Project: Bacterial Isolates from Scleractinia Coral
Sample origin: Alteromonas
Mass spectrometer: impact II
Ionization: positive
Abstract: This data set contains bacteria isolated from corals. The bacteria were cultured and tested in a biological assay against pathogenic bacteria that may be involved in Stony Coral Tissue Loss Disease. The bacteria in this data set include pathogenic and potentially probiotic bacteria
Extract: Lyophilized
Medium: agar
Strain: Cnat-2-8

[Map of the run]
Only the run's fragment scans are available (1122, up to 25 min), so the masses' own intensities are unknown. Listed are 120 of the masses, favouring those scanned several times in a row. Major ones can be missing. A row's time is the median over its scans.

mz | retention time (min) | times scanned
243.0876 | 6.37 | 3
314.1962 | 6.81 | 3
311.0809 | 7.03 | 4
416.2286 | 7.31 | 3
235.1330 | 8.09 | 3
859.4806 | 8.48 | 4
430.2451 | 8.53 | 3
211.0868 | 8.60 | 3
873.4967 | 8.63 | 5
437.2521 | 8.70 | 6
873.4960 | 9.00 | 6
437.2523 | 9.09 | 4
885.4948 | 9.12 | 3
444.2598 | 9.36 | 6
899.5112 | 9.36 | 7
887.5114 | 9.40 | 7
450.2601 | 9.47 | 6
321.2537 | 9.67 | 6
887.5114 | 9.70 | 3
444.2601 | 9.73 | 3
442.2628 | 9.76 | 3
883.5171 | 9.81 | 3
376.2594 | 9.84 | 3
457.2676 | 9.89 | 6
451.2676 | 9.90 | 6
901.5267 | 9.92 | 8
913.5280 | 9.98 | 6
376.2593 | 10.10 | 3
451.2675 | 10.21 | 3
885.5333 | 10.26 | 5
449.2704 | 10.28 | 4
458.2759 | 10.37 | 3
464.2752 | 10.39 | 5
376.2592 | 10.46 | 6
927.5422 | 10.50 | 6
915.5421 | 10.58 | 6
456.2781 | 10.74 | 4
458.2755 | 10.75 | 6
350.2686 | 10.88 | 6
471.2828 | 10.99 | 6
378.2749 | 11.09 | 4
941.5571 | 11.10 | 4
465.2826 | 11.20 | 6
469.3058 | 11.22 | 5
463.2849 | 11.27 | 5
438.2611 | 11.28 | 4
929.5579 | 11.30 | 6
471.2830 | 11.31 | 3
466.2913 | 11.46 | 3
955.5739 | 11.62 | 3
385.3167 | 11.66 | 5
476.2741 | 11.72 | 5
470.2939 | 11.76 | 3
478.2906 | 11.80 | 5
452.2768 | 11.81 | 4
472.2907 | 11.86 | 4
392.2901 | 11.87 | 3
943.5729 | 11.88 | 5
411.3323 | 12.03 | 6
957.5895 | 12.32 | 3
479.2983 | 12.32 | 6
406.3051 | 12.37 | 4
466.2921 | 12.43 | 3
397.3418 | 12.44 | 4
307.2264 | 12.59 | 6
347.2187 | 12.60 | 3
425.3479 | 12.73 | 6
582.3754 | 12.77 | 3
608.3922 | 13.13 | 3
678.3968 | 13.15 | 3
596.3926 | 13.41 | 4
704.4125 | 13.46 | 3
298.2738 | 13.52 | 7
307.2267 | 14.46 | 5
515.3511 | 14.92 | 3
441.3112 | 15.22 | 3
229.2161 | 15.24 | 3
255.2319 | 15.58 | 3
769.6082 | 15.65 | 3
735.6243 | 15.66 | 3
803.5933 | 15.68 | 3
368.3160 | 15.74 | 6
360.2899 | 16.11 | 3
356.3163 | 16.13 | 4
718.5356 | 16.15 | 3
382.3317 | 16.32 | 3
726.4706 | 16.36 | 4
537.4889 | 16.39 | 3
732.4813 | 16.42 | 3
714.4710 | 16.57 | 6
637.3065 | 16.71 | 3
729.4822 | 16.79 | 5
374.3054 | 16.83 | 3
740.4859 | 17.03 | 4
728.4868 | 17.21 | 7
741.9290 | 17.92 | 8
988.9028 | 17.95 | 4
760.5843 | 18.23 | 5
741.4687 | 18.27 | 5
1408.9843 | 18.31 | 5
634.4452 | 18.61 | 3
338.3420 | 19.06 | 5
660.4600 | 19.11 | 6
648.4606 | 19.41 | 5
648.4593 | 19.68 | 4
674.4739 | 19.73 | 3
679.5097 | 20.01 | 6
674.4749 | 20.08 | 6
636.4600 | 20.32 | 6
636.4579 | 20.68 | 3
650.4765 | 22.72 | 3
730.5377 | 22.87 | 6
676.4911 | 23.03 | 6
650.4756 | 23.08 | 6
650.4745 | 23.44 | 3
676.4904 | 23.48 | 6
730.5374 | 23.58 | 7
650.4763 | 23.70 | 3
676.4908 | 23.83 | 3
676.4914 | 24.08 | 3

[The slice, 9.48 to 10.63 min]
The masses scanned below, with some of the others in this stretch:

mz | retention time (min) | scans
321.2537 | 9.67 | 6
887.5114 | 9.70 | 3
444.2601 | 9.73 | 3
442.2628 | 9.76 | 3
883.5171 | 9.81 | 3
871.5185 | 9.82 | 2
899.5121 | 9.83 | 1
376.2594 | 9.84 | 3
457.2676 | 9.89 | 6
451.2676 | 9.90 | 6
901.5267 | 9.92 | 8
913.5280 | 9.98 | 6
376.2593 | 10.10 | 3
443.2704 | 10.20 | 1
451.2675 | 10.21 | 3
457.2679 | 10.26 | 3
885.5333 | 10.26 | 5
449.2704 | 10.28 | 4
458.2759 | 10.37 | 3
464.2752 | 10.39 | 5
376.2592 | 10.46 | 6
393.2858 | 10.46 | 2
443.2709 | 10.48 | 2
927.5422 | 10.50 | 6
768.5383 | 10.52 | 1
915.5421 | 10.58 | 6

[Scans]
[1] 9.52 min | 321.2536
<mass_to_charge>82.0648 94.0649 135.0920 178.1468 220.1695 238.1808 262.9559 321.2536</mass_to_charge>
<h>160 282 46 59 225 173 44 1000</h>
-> Best ion formula, uncertain: C19H33N2O2+.
Peak assignments:
  82.0648: C5H8N+
  94.0649: C6H8N+
  135.0920: C8H11N2+
  178.1468: C11H18N2+•
  220.1695: C14H22NO+
  321.2536: C19H33N2O2+ precursor

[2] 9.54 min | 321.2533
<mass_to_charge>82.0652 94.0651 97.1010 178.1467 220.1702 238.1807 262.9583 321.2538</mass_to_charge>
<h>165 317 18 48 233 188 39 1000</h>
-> Best ion formula, uncertain: C19H33N2O2+.
Peak assignments:
  82.0652: C5H8N+
  94.0651: C6H8N+
  97.1010: C7H13+
  178.1467: C11H18N2+•
  220.1702: C14H22NO+
  238.1807: C14H24NO2+ loss of C5H9N
  321.2538: C19H33N2O2+ precursor

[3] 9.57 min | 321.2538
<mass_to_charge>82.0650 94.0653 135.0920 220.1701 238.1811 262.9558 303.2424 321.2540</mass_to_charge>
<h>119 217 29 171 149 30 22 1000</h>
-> Best ion formula, uncertain: C19H33N2O2+.
Peak assignments:
  82.0650: C5H8N+
  94.0653: C6H8N+
  135.0920: C8H11N2+
  220.1701: C14H22NO+
  303.2424: C19H31N2O+ loss of H2O
  321.2540: C19H33N2O2+ precursor

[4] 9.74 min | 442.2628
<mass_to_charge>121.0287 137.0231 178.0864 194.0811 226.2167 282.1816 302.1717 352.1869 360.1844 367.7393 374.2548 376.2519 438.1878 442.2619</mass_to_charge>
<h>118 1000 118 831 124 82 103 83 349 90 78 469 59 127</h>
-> Candidate ion formulas, none certain: C23H40NO5S+, score 0.26.

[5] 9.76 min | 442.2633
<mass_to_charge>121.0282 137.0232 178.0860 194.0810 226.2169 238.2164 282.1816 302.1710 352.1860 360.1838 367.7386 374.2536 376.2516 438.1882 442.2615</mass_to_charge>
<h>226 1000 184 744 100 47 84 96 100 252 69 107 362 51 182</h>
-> Candidate ion formulas, none certain: C23H40NO5S+, score 0.10.

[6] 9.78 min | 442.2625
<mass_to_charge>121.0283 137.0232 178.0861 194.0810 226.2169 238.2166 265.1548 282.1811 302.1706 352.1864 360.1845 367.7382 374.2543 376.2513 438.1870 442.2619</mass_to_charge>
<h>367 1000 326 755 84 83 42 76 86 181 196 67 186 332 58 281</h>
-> Candidate ion formulas, none certain: C23H40NO5S+, score 0.64. Top candidate: [M+H]+ of C23H39NO5S. If C23H40NO5S+: assigned product ions: 376.2513 C19H38NO4S+, 360.1845 C17H30NO5S+, 238.2166 C15H28NO+, 226.2169 C14H28NO+, 194.0810 C10H12NO3+, 178.0861 C10H12NO2+, 137.0232 C7H5O3+, 121.0283 C7H5O2+.

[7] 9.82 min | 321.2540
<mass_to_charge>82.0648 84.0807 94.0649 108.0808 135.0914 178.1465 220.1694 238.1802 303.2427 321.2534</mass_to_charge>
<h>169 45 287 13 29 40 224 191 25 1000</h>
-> Best ion formula, uncertain: C19H33N2O2+.
Peak assignments:
  82.0648: C5H8N+
  84.0807: C5H10N+
  94.0649: C6H8N+
  108.0808: C7H10N+
  135.0914: C8H11N2+
  178.1465: C11H18N2+•
  220.1694: C14H22NO+
  238.1802: C14H24NO2+ loss of C5H9N
  303.2427: C19H31N2O+ loss of H2O
  321.2534: C19H33N2O2+ precursor

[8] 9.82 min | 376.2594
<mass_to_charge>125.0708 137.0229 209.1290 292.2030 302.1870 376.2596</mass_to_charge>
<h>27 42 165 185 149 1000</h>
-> [M+H]+ of C21H33N3O3, probably CC(C)(C)C(=O)Nc1cc(NC(=O)C(C)(C)C)cc(NC(=O)C(C)(C)C)c1. Class: Benzene and substituted derivatives.
Peak assignments:
  125.0708: C6H9N2O+
  137.0229: C7H5O3+
  209.1290: C11H17N2O2+
  292.2030: C18H28O3+•
  302.1870: C19H26O3+•
  376.2596: C21H34N3O3+ precursor
Chance of each structure for C21H33N3O3 [M+H]+:
  CC(C)(C)C(=O)Nc1cc(NC(=O)C(C)(C)C)cc(NC(=O)C(C)(C)C)c1 0.72
  none of these 0.28

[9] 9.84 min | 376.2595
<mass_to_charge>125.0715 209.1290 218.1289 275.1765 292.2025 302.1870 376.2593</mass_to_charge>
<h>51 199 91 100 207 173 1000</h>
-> Tentatively CC(C)(C)C(=O)Nc1cc(NC(=O)C(C)(C)C)cc(NC(=O)C(C)(C)C)c1 (C21H33N3O3, [M+H]+). Class: Benzene and substituted derivatives.
Peak assignments:
  125.0715: C6H9N2O+
  209.1290: C11H17N2O2+
  218.1289: C12H16N3O+
  302.1870: C19H26O3+•
  376.2593: C21H34N3O3+ precursor
Chance of each structure for C21H33N3O3 [M+H]+:
  CC(C)(C)C(=O)Nc1cc(NC(=O)C(C)(C)C)cc(NC(=O)C(C)(C)C)c1 0.68
  none of these 0.32

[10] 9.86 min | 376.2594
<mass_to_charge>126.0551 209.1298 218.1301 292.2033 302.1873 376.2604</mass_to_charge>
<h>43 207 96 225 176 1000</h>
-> Likely formula C21H33N3O3 ([M+H]+, ion C21H34N3O3+). This scan alone may not settle the call.
Peak assignments:
  126.0551: C6H8NO2+
  218.1301: C14H18O2+•
  292.2033: C18H28O3+•
  302.1873: C19H26O3+•
  376.2604: C21H34N3O3+ precursor
Chance of each structure for C21H33N3O3 [M+H]+:
  CC(C)(C)C(=O)Nc1cc(NC(=O)C(C)(C)C)cc(NC(=O)C(C)(C)C)c1 0.40
  N-[3,5-bis(2-methylbutanoylamino)phenyl]-2-methylbutanamide, CCC(C)C(=O)Nc1cc(NC(=O)C(C)CC)cc(NC(=O)C(C)CC)c1 0.09
  none of these 0.51

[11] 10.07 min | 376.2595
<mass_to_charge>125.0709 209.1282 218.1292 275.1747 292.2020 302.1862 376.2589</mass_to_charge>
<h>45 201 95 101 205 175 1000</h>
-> Tentatively CC(C)(C)C(=O)Nc1cc(NC(=O)C(C)(C)C)cc(NC(=O)C(C)(C)C)c1 (C21H33N3O3, [M+H]+). Class: Benzene and substituted derivatives.
Peak assignments:
  125.0709: C6H9N2O+
  209.1282: C11H17N2O2+
  218.1292: C12H16N3O+
  275.1747: C16H23N2O2+
  292.2020: C16H26N3O2+ loss of C5H8O
  302.1862: C17H24N3O2+ loss of C4H10O
  376.2589: C21H34N3O3+ precursor
Chance of each structure for C21H33N3O3 [M+H]+:
  CC(C)(C)C(=O)Nc1cc(NC(=O)C(C)(C)C)cc(NC(=O)C(C)(C)C)c1 0.68
  none of these 0.32

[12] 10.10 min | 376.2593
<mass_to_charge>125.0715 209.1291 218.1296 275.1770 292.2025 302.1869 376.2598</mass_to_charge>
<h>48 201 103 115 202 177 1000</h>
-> Tentatively CC(C)(C)C(=O)Nc1cc(NC(=O)C(C)(C)C)cc(NC(=O)C(C)(C)C)c1 (C21H33N3O3, [M+H]+). Class: Benzene and substituted derivatives.
Peak assignments:
  125.0715: C6H9N2O+
  209.1291: C11H17N2O2+
  218.1296: C14H18O2+•
  376.2598: C21H34N3O3+ precursor
Chance of each structure for C21H33N3O3 [M+H]+:
  CC(C)(C)C(=O)Nc1cc(NC(=O)C(C)(C)C)cc(NC(=O)C(C)(C)C)c1 0.68
  none of these 0.32

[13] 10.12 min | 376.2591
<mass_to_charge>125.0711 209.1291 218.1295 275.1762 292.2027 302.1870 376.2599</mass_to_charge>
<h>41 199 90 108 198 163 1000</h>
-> Tentatively CC(C)(C)C(=O)Nc1cc(NC(=O)C(C)(C)C)cc(NC(=O)C(C)(C)C)c1 (C21H33N3O3, [M+H]+). Class: Benzene and substituted derivatives.
Peak assignments:
  125.0711: C6H9N2O+
  209.1291: C11H17N2O2+
  218.1295: C14H18O2+•
  292.2027: C18H28O3+•
  302.1870: C19H26O3+•
  376.2599: C21H34N3O3+ precursor
Chance of each structure for C21H33N3O3 [M+H]+:
  CC(C)(C)C(=O)Nc1cc(NC(=O)C(C)(C)C)cc(NC(=O)C(C)(C)C)c1 0.68
  none of these 0.32

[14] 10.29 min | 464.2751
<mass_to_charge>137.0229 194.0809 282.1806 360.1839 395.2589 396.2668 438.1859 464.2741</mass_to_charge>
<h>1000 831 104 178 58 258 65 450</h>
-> Candidate ion formulas, none certain: C24H38N3O6+, score 0.19.

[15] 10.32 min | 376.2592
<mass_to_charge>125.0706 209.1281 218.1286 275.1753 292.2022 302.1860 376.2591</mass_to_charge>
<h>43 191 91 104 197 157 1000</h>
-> Tentatively CC(C)(C)C(=O)Nc1cc(NC(=O)C(C)(C)C)cc(NC(=O)C(C)(C)C)c1 (C21H33N3O3, [M+H]+). Class: Benzene and substituted derivatives.
Peak assignments:
  125.0706: C6H9N2O+
  209.1281: C11H17N2O2+
  218.1286: C12H16N3O+
  275.1753: C16H23N2O2+
  292.2022: C16H26N3O2+ loss of C5H8O
  302.1860: C17H24N3O2+ loss of C4H10O
  376.2591: C21H34N3O3+ precursor
Chance of each structure for C21H33N3O3 [M+H]+:
  CC(C)(C)C(=O)Nc1cc(NC(=O)C(C)(C)C)cc(NC(=O)C(C)(C)C)c1 0.68
  none of these 0.32

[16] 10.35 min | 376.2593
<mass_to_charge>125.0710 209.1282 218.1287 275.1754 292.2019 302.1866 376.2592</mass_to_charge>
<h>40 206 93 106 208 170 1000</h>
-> Tentatively CC(C)(C)C(=O)Nc1cc(NC(=O)C(C)(C)C)cc(NC(=O)C(C)(C)C)c1 (C21H33N3O3, [M+H]+). Class: Benzene and substituted derivatives.
Peak assignments:
  125.0710: C6H9N2O+
  209.1282: C11H17N2O2+
  218.1287: C12H16N3O+
  275.1754: C16H23N2O2+
  292.2019: C16H26N3O2+ loss of C5H8O
  302.1866: C17H24N3O2+ loss of C4H10O
  376.2592: C21H34N3O3+ precursor
Chance of each structure for C21H33N3O3 [M+H]+:
  CC(C)(C)C(=O)Nc1cc(NC(=O)C(C)(C)C)cc(NC(=O)C(C)(C)C)c1 0.68
  none of these 0.32

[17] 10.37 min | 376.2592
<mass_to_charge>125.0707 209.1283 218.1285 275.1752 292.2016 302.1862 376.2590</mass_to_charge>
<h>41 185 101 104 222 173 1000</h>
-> Tentatively CC(C)(C)C(=O)Nc1cc(NC(=O)C(C)(C)C)cc(NC(=O)C(C)(C)C)c1 (C21H33N3O3, [M+H]+). Class: Benzene and substituted derivatives.
Peak assignments:
  125.0707: C6H9N2O+
  209.1283: C11H17N2O2+
  218.1285: C12H16N3O+
  275.1752: C16H23N2O2+
  292.2016: C16H26N3O2+ loss of C5H8O
  302.1862: C17H24N3O2+ loss of C4H10O
  376.2590: C21H34N3O3+ precursor
Chance of each structure for C21H33N3O3 [M+H]+:
  CC(C)(C)C(=O)Nc1cc(NC(=O)C(C)(C)C)cc(NC(=O)C(C)(C)C)c1 0.68
  none of these 0.32

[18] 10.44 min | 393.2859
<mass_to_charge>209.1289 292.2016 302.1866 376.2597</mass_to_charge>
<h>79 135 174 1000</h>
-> Comes out with scan 15, and together they fit one molecule, C21H33N3O3, as [M+H]+ there and [M+NH4]+ here. Tentatively CC(C)(C)C(=O)Nc1cc(NC(=O)C(C)(C)C)cc(NC(=O)C(C)(C)C)c1 (C21H33N3O3, [M+NH4]+). Class: Benzene and substituted derivatives.
Peak assignments:
  209.1289: C11H17N2O2+
  292.2016: C16H26N3O2+
  302.1866: C19H26O3+•
  376.2597: C21H34N3O3+ loss of NH3
Chance of each structure for C21H33N3O3 [M+NH4]+:
  CC(C)(C)C(=O)Nc1cc(NC(=O)C(C)(C)C)cc(NC(=O)C(C)(C)C)c1 0.65
  N-[3,5-bis(2-methylbutanoylamino)phenyl]-2-methylbutanamide, CCC(C)C(=O)Nc1cc(NC(=O)C(C)CC)cc(NC(=O)C(C)CC)c1 0.05
  none of these 0.30

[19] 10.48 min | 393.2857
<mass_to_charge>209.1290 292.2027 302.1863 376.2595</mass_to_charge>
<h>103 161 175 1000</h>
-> Appears at about the same time as scan 15, and together they fit one molecule, C21H33N3O3, as [M+H]+ there and [M+NH4]+ here. Tentatively CC(C)(C)C(=O)Nc1cc(NC(=O)C(C)(C)C)cc(NC(=O)C(C)(C)C)c1 (C21H33N3O3, [M+NH4]+). Class: Benzene and substituted derivatives.
Peak assignments:
  209.1290: C11H17N2O2+
  292.2027: C18H28O3+•
  302.1863: C19H26O3+•
  376.2595: C21H34N3O3+ loss of NH3
Chance of each structure for C21H33N3O3 [M+NH4]+:
  CC(C)(C)C(=O)Nc1cc(NC(=O)C(C)(C)C)cc(NC(=O)C(C)(C)C)c1 0.65
  N-[3,5-bis(2-methylbutanoylamino)phenyl]-2-methylbutanamide, CCC(C)C(=O)Nc1cc(NC(=O)C(C)CC)cc(NC(=O)C(C)CC)c1 0.05
  none of these 0.30

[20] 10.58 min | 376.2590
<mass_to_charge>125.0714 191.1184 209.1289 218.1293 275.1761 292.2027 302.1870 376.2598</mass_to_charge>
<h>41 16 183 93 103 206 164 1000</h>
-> Tentatively CC(C)(C)C(=O)Nc1cc(NC(=O)C(C)(C)C)cc(NC(=O)C(C)(C)C)c1 (C21H33N3O3, [M+H]+).
Peak assignments:
  125.0714: C6H9N2O+
  191.1184: C11H15N2O+
  209.1289: C11H17N2O2+
  218.1293: C12H16N3O+
  292.2027: C18H28O3+•
  302.1870: C19H26O3+•
  376.2598: C21H34N3O3+ precursor
Chance of each structure for C21H33N3O3 [M+H]+:
  CC(C)(C)C(=O)Nc1cc(NC(=O)C(C)(C)C)cc(NC(=O)C(C)(C)C)c1 0.69
  none of these 0.31

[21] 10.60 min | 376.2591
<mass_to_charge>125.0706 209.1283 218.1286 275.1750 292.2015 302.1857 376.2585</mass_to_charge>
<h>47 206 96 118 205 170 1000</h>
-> Tentatively CC(C)(C)C(=O)Nc1cc(NC(=O)C(C)(C)C)cc(NC(=O)C(C)(C)C)c1 (C21H33N3O3, [M+H]+). Class: Benzene and substituted derivatives.
Peak assignments:
  125.0706: C6H9N2O+
  209.1283: C11H17N2O2+
  218.1286: C12H16N3O+
  275.1750: C16H23N2O2+
  292.2015: C16H26N3O2+ loss of C5H8O
  302.1857: C17H24N3O2+ loss of C4H10O
  376.2585: C21H34N3O3+ precursor
Chance of each structure for C21H33N3O3 [M+H]+:
  CC(C)(C)C(=O)Nc1cc(NC(=O)C(C)(C)C)cc(NC(=O)C(C)(C)C)c1 0.68
  none of these 0.32

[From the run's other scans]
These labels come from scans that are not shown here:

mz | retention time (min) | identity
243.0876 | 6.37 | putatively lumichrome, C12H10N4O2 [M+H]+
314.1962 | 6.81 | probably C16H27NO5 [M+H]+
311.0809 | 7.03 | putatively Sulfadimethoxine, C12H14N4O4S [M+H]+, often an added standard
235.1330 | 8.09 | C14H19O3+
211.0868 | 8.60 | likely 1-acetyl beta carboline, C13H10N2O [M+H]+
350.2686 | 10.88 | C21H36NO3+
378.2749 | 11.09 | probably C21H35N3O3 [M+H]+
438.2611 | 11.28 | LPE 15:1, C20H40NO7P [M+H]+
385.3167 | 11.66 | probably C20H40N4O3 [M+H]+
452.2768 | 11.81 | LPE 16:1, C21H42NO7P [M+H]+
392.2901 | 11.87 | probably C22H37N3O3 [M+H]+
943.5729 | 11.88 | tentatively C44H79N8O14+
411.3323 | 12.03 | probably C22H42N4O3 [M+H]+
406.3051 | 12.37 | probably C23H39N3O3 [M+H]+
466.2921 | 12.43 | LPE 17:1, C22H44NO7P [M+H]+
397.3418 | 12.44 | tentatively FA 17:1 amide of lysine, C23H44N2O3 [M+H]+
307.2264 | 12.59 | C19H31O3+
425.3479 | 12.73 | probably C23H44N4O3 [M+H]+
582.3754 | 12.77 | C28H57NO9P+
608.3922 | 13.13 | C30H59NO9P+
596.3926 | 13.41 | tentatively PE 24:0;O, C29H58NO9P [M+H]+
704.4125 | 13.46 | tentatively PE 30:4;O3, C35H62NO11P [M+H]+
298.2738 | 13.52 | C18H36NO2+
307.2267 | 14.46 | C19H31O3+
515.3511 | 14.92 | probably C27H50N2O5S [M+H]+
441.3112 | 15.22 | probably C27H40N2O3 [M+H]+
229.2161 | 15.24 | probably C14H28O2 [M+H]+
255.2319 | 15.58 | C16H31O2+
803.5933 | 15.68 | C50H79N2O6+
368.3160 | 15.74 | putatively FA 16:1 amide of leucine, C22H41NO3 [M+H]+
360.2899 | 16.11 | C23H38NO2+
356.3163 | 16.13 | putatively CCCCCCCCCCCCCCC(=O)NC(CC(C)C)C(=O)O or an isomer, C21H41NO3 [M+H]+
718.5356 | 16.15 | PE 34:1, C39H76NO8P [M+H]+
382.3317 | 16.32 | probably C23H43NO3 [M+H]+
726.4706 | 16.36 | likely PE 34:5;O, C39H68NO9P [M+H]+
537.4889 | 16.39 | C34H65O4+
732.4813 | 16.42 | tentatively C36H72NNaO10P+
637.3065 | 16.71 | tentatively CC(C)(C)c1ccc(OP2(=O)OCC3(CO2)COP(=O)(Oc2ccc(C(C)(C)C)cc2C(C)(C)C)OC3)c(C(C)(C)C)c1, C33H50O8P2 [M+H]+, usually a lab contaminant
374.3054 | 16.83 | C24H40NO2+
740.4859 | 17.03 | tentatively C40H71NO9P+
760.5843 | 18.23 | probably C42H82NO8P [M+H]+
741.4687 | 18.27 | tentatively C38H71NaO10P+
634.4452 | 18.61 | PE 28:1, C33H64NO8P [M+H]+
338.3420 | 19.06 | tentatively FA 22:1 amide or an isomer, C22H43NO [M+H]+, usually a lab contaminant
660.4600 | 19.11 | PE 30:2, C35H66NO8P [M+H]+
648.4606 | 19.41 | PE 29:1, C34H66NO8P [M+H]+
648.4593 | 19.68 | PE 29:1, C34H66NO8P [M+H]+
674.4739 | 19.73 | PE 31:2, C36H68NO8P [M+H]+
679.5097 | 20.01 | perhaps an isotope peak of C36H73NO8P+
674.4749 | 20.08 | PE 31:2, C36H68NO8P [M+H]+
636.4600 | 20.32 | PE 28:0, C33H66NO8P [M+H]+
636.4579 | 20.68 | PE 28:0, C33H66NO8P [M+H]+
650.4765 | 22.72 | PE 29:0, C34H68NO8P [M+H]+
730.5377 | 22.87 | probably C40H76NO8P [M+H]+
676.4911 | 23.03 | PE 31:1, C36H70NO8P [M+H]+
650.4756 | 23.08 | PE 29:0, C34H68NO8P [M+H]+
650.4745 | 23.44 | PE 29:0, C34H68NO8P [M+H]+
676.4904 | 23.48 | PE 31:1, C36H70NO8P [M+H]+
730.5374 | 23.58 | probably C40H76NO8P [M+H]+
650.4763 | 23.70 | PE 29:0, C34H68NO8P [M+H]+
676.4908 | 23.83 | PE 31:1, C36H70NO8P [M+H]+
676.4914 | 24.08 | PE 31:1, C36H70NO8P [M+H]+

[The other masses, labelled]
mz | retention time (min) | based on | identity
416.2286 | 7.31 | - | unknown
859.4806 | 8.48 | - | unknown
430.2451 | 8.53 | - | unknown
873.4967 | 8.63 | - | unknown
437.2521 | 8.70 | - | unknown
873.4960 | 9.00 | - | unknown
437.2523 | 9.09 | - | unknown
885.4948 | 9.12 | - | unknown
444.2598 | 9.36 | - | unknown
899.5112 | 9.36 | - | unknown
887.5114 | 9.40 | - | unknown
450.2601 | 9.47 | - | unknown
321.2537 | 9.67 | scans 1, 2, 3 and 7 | tentatively C19H33N2O2+
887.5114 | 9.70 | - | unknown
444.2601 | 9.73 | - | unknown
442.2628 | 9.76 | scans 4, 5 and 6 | unknown
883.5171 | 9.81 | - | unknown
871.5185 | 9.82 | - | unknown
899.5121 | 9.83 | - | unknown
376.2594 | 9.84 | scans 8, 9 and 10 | likely CC(C)(C)C(=O)Nc1cc(NC(=O)C(C)(C)C)cc(NC(=O)C(C)(C)C)c1, C21H33N3O3 [M+H]+, usually a lab contaminant
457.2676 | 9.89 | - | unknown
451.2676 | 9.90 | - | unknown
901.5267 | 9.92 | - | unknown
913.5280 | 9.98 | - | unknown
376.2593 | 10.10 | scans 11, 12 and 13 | tentatively CC(C)(C)C(=O)Nc1cc(NC(=O)C(C)(C)C)cc(NC(=O)C(C)(C)C)c1, C21H33N3O3 [M+H]+, usually a lab contaminant
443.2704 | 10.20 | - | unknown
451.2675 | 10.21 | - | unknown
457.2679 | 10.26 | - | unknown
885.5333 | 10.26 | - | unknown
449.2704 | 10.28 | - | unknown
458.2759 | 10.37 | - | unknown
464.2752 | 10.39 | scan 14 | unknown
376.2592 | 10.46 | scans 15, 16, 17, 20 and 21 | tentatively CC(C)(C)C(=O)Nc1cc(NC(=O)C(C)(C)C)cc(NC(=O)C(C)(C)C)c1, C21H33N3O3 [M+H]+, usually a lab contaminant
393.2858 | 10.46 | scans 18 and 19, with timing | probably [M+NH4]+ of the molecule that gives 376.2592 (C21H33N3O3), usually a lab contaminant
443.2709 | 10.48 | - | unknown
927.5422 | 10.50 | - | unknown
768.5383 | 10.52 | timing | probably [2M+NH4]+ of the molecule that gives 376.2592 (C21H33N3O3), usually a lab contaminant
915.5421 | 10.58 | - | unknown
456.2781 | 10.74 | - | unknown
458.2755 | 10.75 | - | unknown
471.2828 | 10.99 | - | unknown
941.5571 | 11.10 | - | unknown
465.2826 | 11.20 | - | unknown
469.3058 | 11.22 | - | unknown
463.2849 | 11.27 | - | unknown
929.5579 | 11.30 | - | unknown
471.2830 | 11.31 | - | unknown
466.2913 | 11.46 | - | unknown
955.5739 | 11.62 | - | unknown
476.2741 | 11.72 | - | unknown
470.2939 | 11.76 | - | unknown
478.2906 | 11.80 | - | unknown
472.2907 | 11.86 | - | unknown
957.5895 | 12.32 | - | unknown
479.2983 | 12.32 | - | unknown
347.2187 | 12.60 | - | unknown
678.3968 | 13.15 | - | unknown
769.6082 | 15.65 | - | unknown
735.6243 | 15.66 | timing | probably [2M+H]+ of the molecule that gives 368.3160 (putatively FA 16:1 amide of leucine)
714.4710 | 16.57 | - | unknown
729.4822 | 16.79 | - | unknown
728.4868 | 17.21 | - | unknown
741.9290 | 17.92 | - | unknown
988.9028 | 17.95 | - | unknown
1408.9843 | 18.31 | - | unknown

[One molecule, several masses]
- At 10.46 min, 3 masses probably come from one molecule, tentatively CC(C)(C)C(=O)Nc1cc(NC(=O)C(C)(C)C)cc(NC(=O)C(C)(C)C)c1 (C21H33N3O3), usually a lab contaminant: 376.2592 [M+H]+, 393.2858 [M+NH4]+ and 768.5383 [2M+NH4]+.
- At 15.74 min, 2 masses probably come from one molecule, putatively FA 16:1 amide of leucine (C22H41NO3): 368.3160 [M+H]+ and 735.6243 [2M+H]+.